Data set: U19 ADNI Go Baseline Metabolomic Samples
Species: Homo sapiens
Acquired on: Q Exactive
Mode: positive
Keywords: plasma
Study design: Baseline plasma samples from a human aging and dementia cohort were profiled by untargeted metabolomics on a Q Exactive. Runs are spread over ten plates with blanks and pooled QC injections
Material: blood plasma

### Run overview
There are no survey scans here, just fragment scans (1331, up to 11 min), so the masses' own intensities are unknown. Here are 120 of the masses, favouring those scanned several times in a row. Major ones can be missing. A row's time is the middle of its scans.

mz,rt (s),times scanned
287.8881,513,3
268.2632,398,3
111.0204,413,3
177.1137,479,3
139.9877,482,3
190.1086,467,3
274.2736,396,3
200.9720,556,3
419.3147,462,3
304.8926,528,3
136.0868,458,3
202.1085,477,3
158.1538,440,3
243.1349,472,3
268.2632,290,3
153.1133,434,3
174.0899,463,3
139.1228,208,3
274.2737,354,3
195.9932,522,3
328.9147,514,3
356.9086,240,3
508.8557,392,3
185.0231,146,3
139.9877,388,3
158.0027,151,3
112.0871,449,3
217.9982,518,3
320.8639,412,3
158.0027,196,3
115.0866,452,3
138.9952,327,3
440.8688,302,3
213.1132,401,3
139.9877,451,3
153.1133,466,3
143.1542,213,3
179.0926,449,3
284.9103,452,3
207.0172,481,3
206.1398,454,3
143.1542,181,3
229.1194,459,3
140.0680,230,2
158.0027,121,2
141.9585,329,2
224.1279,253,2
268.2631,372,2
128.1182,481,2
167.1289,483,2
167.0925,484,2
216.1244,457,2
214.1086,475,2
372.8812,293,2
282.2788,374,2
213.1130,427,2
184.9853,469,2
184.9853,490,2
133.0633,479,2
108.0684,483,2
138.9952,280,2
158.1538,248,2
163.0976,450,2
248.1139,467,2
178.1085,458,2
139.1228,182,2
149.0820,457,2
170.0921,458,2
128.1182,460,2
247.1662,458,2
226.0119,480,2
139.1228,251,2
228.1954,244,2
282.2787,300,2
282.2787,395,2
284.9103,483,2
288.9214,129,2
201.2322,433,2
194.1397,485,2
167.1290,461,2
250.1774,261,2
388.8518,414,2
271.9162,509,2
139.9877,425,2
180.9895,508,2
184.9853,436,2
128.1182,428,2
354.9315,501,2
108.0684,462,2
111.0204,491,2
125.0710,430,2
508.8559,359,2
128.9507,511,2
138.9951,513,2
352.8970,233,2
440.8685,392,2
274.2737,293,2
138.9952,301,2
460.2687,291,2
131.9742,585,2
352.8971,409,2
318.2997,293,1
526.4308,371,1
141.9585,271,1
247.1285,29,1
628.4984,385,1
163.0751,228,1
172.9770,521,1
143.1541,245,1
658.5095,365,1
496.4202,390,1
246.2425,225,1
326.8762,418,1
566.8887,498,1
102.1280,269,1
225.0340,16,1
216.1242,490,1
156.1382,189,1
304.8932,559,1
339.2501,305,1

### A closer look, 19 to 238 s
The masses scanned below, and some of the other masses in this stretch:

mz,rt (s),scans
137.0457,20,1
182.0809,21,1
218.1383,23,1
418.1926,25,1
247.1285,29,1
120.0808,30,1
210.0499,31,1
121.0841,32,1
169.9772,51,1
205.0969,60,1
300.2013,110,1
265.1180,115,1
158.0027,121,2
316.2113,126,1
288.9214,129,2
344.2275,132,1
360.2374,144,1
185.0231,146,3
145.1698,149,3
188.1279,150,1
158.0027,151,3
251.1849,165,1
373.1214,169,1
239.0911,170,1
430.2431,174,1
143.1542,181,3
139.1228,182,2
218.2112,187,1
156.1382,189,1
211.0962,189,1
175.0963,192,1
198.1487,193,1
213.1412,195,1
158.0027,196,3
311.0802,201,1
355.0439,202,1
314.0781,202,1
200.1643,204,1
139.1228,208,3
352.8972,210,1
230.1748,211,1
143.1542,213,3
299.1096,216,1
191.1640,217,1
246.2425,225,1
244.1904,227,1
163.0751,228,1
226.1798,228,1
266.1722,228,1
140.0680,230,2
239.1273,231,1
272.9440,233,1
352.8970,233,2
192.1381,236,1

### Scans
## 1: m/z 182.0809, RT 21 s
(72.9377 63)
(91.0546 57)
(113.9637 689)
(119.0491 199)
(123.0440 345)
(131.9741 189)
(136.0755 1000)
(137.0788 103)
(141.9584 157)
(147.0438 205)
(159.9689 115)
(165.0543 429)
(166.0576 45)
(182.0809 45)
Best structure, with high confidence: Tyrosine, NC(Cc1ccc(O)cc1)C(=O)O (C9H11NO3, [M+H]+).
Possible structures for C9H11NO3 [M+H]+ (probability): Tyrosine, NC(Cc1ccc(O)cc1)C(=O)O (95%); something else (5%)
Peaks: 91.0546 = C7H7+ benzyl/tropylium; 119.0491 = C8H7O+ loss of CH5NO2; 123.0440 = C7H7O2+ loss of C2H5NO; 136.0755 = C8H10NO+ tyrosine immonium; 147.0438 = C9H7O2+ loss of H2O + NH3; 165.0543 = C9H9O3+ loss of NH3; 182.0809 = C9H12NO3+ precursor

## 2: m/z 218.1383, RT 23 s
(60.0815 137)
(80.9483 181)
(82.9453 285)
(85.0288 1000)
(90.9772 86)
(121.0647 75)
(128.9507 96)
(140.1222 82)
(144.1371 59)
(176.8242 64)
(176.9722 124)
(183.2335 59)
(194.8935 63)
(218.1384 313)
Composition C10H20NO4+; not identified further.
Peaks: 60.0815 = C3H10N+ loss of C7H10O4; 85.0288 = C4H5O2+ loss of C6H15NO2; 121.0647 = C8H9O+; 218.1384 = C10H20NO4+ precursor

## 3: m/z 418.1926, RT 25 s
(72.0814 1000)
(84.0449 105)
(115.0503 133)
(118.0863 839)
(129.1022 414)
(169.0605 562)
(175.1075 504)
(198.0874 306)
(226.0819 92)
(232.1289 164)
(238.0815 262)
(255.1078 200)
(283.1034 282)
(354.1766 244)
Likely formula C16H27N5O8 ([M+H]+, ion C16H28N5O8+).
Possible structures for C16H27N5O8 [M+H]+ (probability): CC(C)C(NC(=O)CNC(=O)CNC(=O)CNC(=O)C(N)CCC(=O)O)C(=O)O (in silico) (21%); something else (79%)
Peaks: 72.0814 = C4H10N+; 84.0449 = C4H6NO+; 115.0503 = C4H7N2O2+; 118.0863 = C5H12NO2+; 129.1022 = C6H13N2O+; 169.0605 = C7H9N2O3+; 175.1075 = C7H15N2O3+; 198.0874 = C8H12N3O3+; 226.0819 = C9H12N3O4+ loss of C7H16N2O4; 232.1289 = C9H18N3O4+ loss of C7H10N2O4; 238.0815 = C10H12N3O4+ loss of C6H16N2O4; 255.1078 = C9H19O8+ loss of C7H9N5; 283.1034 = C11H15N4O5+ loss of C5H13NO3; 354.1766 = C15H24N5O5+ loss of CH2O2 + H2O

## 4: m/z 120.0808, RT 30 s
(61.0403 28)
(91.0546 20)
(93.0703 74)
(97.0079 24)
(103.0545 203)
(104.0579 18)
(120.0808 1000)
Composition C8H10N+; not identified further.
Peaks: 91.0546 = C7H7+ loss of CH3N; 93.0703 = C7H9+ loss of HCN; 103.0545 = C8H7+ loss of NH3; 120.0808 = C8H10N+ precursor

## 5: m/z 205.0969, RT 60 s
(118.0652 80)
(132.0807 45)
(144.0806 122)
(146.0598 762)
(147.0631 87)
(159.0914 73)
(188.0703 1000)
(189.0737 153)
Neutral formula C11H12N2O2 ([M+H]+); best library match Tryptophan, SMILES NC(Cc1c[nH]c2ccccc12)C(=O)O. The spectrum does not separate it from O=C(O)CNCc1c[nH]c2ccccc12.
Peaks: 118.0652 = C8H8N+ loss of C3H5NO2; 132.0807 = C9H10N+ loss of C2H3NO2; 144.0806 = C10H10N+ loss of CH3NO2; 146.0598 = C9H8NO+ loss of C2H5NO; 159.0914 = C10H11N2+ loss of CH2O2; 188.0703 = C11H10NO2+ loss of NH3

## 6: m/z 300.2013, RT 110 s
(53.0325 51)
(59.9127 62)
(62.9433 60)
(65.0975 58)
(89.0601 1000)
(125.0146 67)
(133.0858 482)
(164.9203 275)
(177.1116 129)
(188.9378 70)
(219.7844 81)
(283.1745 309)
Best structure, with high confidence: Hexaethylene glycol, OCCOCCOCCOCCOCCOCCO (C12H26O7, [M+NH4]+).
Possible structures for C12H26O7 [M+NH4]+ (probability): Hexaethylene glycol, OCCOCCOCCOCCOCCOCCO (96%); something else (4%)
Peaks: 89.0601 = C4H9O2+; 133.0858 = C6H13O3+; 283.1745 = C12H27O7+ loss of NH3

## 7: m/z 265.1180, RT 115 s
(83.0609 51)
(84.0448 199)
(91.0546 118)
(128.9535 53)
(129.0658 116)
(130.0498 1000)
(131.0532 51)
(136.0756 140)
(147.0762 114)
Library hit: Phenylacetylglutamine; C13H16N2O4; [M+H]+; O=C(Cc1ccccc1)NC(CCC(N)=O)C(=O)O.
Peaks: 83.0609 = C4H7N2+ loss of C9H10O4; 84.0448 = C4H6NO+ loss of C9H11NO3; 91.0546 = C7H7+ benzyl/tropylium; 129.0658 = C5H9N2O2+ loss of C8H8O2; 130.0498 = C5H8NO3+ loss of C8H9NO; 136.0756 = C8H10NO+ loss of C5H7NO3; 147.0762 = C5H11N2O3+ loss of C8H6O

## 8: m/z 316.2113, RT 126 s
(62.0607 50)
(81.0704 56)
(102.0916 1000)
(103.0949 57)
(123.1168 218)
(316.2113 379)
Likely formula C16H29NO5 ([M+H]+, ion C16H30NO5+).
Possible structures for C16H29NO5 [M+H]+ (probability): COC(=O)CCC(=O)OCCN1C(C)(C)CC(O)CC1(C)C (11%); CC1(C)CC(OC(=O)CCCC(=O)O)CC(C)(C)N1CCO (in silico) (3%); COC(=O)CCC(=O)OC1CC(C)(C)N(CCO)C(C)(C)C1 (in silico) (3%); something else (83%)
Peaks: 62.0607 = C2H8NO+; 81.0704 = C6H9+; 102.0916 = C5H12NO+; 123.1168 = C9H15+ loss of C7H15NO5; 316.2113 = C16H30NO5+ precursor

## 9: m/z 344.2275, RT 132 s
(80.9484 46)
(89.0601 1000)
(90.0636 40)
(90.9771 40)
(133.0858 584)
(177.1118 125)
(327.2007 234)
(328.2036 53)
Best structure, with high confidence: heptaethylene glycol, OCCOCCOCCOCCOCCOCCOCCO (C14H30O8, [M+NH4]+). Class: Organooxygen compounds.
Possible structures for C14H30O8 [M+NH4]+ (probability): heptaethylene glycol, OCCOCCOCCOCCOCCOCCOCCO (95%); something else (5%)
Peaks: 89.0601 = C4H9O2+; 133.0858 = C6H13O3+; 177.1118 = C8H17O4+

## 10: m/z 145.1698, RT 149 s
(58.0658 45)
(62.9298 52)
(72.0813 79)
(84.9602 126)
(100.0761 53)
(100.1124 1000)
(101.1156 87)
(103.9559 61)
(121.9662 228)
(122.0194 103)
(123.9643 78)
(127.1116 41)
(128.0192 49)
Likely formula C8H20N2 ([M+H]+, ion C8H21N2+).
Possible structures for C8H20N2 [M+H]+ (probability): N,N'-diethylbutane-1,4-diamine, CCNCCCCNCC (28%); something else (72%)
Peaks: 58.0658 = C3H8N+ loss of C5H13N; 72.0813 = C4H10N+ loss of C4H11N; 100.1124 = C6H14N+ loss of C2H7N

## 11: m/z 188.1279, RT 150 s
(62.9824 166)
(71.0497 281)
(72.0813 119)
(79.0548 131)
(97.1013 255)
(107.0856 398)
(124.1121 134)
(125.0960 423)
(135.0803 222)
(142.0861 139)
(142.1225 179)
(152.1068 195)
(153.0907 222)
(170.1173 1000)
Likely formula C9H17NO3 ([M+H]+, ion C9H18NO3+).
Possible structures for C9H17NO3 [M+H]+ (probability): 9-amino-9-oxononanoic acid, NC(=O)CCCCCCCC(=O)O (52%); 8-amino-7-oxononanoic acid, CC(N)C(=O)CCCCCC(=O)O (7%); 8-amino-2-methyl-8-oxooctanoic acid, CC(CCCCCC(N)=O)C(=O)O (5%); something else (36%)
Peaks: 71.0497 = C4H7O+ loss of C5H11NO2; 72.0813 = C4H10N+ loss of C5H8O3; 79.0548 = C6H7+; 97.1013 = C7H13+ loss of C2H5NO3; 107.0856 = C8H11+; 124.1121 = C8H14N+ loss of CH2O2 + H2O; 125.0960 = C8H13O+ loss of CH5NO2; 135.0803 = C9H11O+ loss of 2 H2O + NH3; 142.0861 = C7H12NO2+ loss of C2H6O; 142.1225 = C8H16NO+ loss of CH2O2; 152.1068 = C9H14NO+ loss of 2 H2O; 153.0907 = C9H13O2+ loss of H2O + NH3; 170.1173 = C9H16NO2+ loss of H2O

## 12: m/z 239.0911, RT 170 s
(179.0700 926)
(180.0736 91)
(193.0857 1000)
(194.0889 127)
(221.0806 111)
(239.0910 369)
Likely formula C12H14O5 ([M+H]+, ion C12H15O5+).
Possible structures for C12H14O5 [M+H]+ (probability): 3-carboxy-4-methyl-5-propylene-2-furanpropanoic acid, CC=Cc1oc(CCC(=O)O)c(C(=O)O)c1C (20%); 3,4-dimethyl-5-carboxyethyl-2-furanacrylic acid, Cc1c(C=CC(=O)O)oc(CCC(=O)O)c1C (14%); CC1=CC(=O)C(CC(=O)O)(CC(=O)O)C(C)=C1 (4%); CC1=CC=C(C)C(CC(=O)O)(CC(=O)O)C1=O (3%); something else (59%)
Peaks: 179.0700 = C10H11O3+ loss of C2H4O2; 193.0857 = C11H13O3+ loss of CH2O2; 221.0806 = C12H13O4+ loss of H2O; 239.0910 = C12H15O5+ precursor

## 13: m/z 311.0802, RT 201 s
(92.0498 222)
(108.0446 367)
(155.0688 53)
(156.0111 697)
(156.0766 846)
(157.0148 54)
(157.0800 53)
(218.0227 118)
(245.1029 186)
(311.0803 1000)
[M+H]+ of Sulfadimethoxine (C12H14N4O4S); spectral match. O(C)c1cc(NS(=O)(=O)c2ccc(N)cc2)nc(OC)n1 The spectrum does not separate it from Sulfadoxine (COc1ncnc(NS(=O)(=O)c2ccc(N)cc2)c1OC).
Peaks: 92.0498 = C6H6N+; 108.0446 = C6H6NO+; 156.0111 = C6H6NO2S+ loss of C6H9N3O2; 156.0766 = C6H10N3O2+ loss of C6H5NO2S; 218.0227 = C6H8N3O4S+ loss of C6H7N; 245.1029 = C12H13N4O2+ loss of H2O2S; 311.0803 = C12H15N4O4S+ precursor

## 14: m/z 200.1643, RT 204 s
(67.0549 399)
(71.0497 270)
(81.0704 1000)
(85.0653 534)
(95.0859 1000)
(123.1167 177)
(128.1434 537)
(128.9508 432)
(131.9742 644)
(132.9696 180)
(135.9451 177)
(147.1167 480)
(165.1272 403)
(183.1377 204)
Composition C11H22NO2+; not identified further.
Peaks: 67.0549 = C5H7+ loss of C6H15NO2; 71.0497 = C4H7O+ loss of C7H15NO; 81.0704 = C6H9+ loss of C5H13NO2; 85.0653 = C5H9O+ loss of C6H13NO; 95.0859 = C7H11+ loss of C4H11NO2; 123.1167 = C9H15+ loss of C2H7NO2; 147.1167 = C11H15+ loss of 2 H2O + NH3; 165.1272 = C11H17O+ loss of H2O + NH3; 183.1377 = C11H19O2+ loss of NH3

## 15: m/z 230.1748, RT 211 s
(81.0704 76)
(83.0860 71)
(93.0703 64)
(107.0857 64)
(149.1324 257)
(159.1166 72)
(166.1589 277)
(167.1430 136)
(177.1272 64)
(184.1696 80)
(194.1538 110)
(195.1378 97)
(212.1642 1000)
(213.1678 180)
Likely formula C12H23NO3 ([M+H]+, ion C12H24NO3+).
Possible structures for C12H23NO3 [M+H]+ (probability): 12-amino-12-oxododecanoic acid, NC(=O)CCCCCCCCCCC(=O)O (in silico) (21%); something else (79%)
Peaks: 81.0704 = C6H9+ loss of C6H15NO3; 83.0860 = C6H11+ loss of C6H13NO3; 93.0703 = C7H9+; 107.0857 = C8H11+; 149.1324 = C11H17+; 159.1166 = C12H15+; 166.1589 = C11H20N+ loss of CH2O2 + H2O; 167.1430 = C11H19O+ loss of CH5NO2; 177.1272 = C12H17O+ loss of 2 H2O + NH3; 184.1696 = C11H22NO+ loss of CH2O2; 194.1538 = C12H20NO+ loss of 2 H2O; 195.1378 = C12H19O2+ loss of H2O + NH3; 212.1642 = C12H22NO2+ loss of H2O

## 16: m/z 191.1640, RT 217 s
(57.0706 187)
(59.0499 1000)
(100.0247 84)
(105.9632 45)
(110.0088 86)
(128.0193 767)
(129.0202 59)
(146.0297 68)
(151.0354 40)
Likely formula C10H22O3 ([M+H]+, ion C10H23O3+).
Possible structures for C10H22O3 [M+H]+ (probability): 1-(1-butoxypropan-2-yloxy)propan-2-ol, CCCCOCC(C)OCC(C)O (27%); 2-(2-butoxypropoxy)propan-1-ol, CCCCOC(C)COC(C)CO (5%); 3-(3-butoxypropoxy)propan-1-ol, CCCCOCCCOCCCO (in silico) (3%); 1-(2-butoxypropoxy)propan-2-ol, CCCCOC(C)COCC(C)O (3%); something else (62%)
Peaks: 57.0706 = C4H9+ loss of C6H14O3; 59.0499 = C3H7O+ loss of C7H16O2

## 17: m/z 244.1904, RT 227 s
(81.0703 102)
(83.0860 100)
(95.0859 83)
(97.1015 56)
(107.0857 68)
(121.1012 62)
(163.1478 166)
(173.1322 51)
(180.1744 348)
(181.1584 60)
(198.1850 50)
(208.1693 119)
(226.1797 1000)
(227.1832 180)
Likely formula C13H25NO3 ([M+H]+, ion C13H26NO3+). Class: Fatty Acyls.
Possible structures for C13H25NO3 [M+H]+ (probability): 13-amino-13-oxotridecanoic acid, NC(=O)CCCCCCCCCCCC(=O)O (in silico) (21%); something else (79%)
Peaks: 81.0703 = C6H9+ loss of C7H17NO3; 83.0860 = C6H11+ loss of C7H15NO3; 95.0859 = C7H11+ loss of C6H15NO3; 97.1015 = C7H13+ loss of C6H13NO3; 107.0857 = C8H11+; 121.1012 = C9H13+; 163.1478 = C12H19+; 173.1322 = C13H17+; 180.1744 = C12H22N+ loss of CH2O2 + H2O; 181.1584 = C12H21O+ loss of CH5NO2; 198.1850 = C12H24NO+ loss of CH2O2; 208.1693 = C13H22NO+ loss of 2 H2O; 226.1797 = C13H24NO2+ loss of H2O

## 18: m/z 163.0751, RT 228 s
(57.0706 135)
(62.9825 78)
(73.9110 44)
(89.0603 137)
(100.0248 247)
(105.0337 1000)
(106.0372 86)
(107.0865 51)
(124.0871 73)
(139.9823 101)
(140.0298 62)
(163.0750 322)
Composition C10H11O2+; not identified further.
Peaks: 105.0337 = C7H5O+ loss of C3H6O; 107.0865 = C8H11+ loss of C2O2; 163.0750 = C10H11O2+ precursor

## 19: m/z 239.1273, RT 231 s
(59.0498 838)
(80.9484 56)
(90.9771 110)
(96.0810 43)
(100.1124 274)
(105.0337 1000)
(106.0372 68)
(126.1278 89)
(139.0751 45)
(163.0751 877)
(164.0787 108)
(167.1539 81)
Likely formula C13H18O4 ([M+H]+, ion C13H19O4+).
Possible structures for C13H18O4 [M+H]+ (probability): 1-(1-hydroxypropan-2-yloxy)propan-2-yl benzoate, CC(CO)OCC(C)OC(=O)c1ccccc1 (5%); 3-(3-hydroxypropoxy)propyl benzoate, O=C(OCCCOCCCO)c1ccccc1 (4%); 1-(2-hydroxypropoxy)propan-2-yl benzoate, CC(O)COCC(C)OC(=O)c1ccccc1 (3%); something else (88%)
Peaks: 59.0498 = C3H7O+ loss of C10H12O3; 105.0337 = C7H5O+ loss of C6H14O3; 139.0751 = C8H11O2+ loss of C5H8O2; 163.0751 = C10H11O2+ loss of C3H8O2

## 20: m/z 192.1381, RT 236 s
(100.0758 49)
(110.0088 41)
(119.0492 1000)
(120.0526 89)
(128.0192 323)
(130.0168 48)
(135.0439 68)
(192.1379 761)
Composition C12H18NO+; not identified further. Class: Benzene and substituted derivatives.
Peaks: 100.0758 = C5H10NO+ loss of C7H8; 119.0492 = C8H7O+ loss of C4H11N; 192.1379 = C12H18NO+ precursor

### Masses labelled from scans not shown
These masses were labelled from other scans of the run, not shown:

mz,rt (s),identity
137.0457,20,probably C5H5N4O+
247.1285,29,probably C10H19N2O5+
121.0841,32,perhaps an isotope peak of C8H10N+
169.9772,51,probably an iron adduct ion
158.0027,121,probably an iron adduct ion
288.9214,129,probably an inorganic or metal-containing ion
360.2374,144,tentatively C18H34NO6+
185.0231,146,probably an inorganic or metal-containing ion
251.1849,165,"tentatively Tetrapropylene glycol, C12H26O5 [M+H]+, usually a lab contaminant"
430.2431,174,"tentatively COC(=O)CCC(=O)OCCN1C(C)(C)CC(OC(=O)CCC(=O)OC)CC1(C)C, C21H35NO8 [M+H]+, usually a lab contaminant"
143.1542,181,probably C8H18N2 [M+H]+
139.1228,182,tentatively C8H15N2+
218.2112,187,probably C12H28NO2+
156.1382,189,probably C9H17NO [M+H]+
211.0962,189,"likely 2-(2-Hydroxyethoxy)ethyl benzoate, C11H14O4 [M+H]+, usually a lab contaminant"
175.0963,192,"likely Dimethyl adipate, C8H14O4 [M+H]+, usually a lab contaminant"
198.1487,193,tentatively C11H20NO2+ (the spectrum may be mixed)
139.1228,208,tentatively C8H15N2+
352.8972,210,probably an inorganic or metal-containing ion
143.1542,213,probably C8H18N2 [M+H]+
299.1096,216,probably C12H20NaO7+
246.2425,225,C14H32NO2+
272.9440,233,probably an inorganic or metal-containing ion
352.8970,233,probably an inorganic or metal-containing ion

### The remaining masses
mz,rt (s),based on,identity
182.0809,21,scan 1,"Tyrosine, C9H11NO3 [M+H]+"
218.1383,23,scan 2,C10H20NO4+
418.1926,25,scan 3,probably C16H27N5O8 [M+H]+
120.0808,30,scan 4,C8H10N+
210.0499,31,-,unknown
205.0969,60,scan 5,"putatively Tryptophan or an isomer, C11H12N2O2 [M+H]+"
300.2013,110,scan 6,"Hexaethylene glycol, C12H26O7 [M+NH4]+, usually a lab contaminant"
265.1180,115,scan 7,"putatively Phenylacetylglutamine, C13H16N2O4 [M+H]+"
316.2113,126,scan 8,probably C16H29NO5 [M+H]+
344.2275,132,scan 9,"heptaethylene glycol, C14H30O8 [M+NH4]+, usually a lab contaminant"
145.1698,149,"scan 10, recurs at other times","probably C8H20N2 [M+H]+ (perhaps background, or a peak's tail)"
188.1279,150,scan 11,probably C9H17NO3 [M+H]+
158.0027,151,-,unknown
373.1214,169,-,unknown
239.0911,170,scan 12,probably C12H14O5 [M+H]+
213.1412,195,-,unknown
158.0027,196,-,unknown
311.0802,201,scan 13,"putatively Sulfadimethoxine or an isomer, C12H14N4O4S [M+H]+, often an added standard"
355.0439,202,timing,"probably [M+2Na-H]+ of the molecule that gives 311.0802 (putatively Sulfadimethoxine or an isomer), often an added standard"
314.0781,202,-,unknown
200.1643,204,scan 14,C11H22NO2+
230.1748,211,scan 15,probably C12H23NO3 [M+H]+
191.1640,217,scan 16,probably C10H22O3 [M+H]+
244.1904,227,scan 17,probably C13H25NO3 [M+H]+
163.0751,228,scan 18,C10H11O2+
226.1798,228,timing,probably [M+H-H2O]+ of the molecule that gives 244.1904 (C13H25NO3)
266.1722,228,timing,probably [M+Na]+ of the molecule that gives 244.1904 (C13H25NO3)
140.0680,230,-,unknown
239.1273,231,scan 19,probably C13H18O4 [M+H]+
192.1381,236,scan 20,C12H18NO+

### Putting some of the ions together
- At 201 s, 2 masses probably come from one molecule, putatively Sulfadimethoxine or an isomer (C12H14N4O4S), often an added standard: 311.0802 [M+H]+ and 355.0439 [M+2Na-H]+.
- At 227 s, 3 masses probably come from one molecule, C13H25NO3: 244.1904 [M+H]+, 266.1722 [M+Na]+ and 226.1798 [M+H-H2O]+.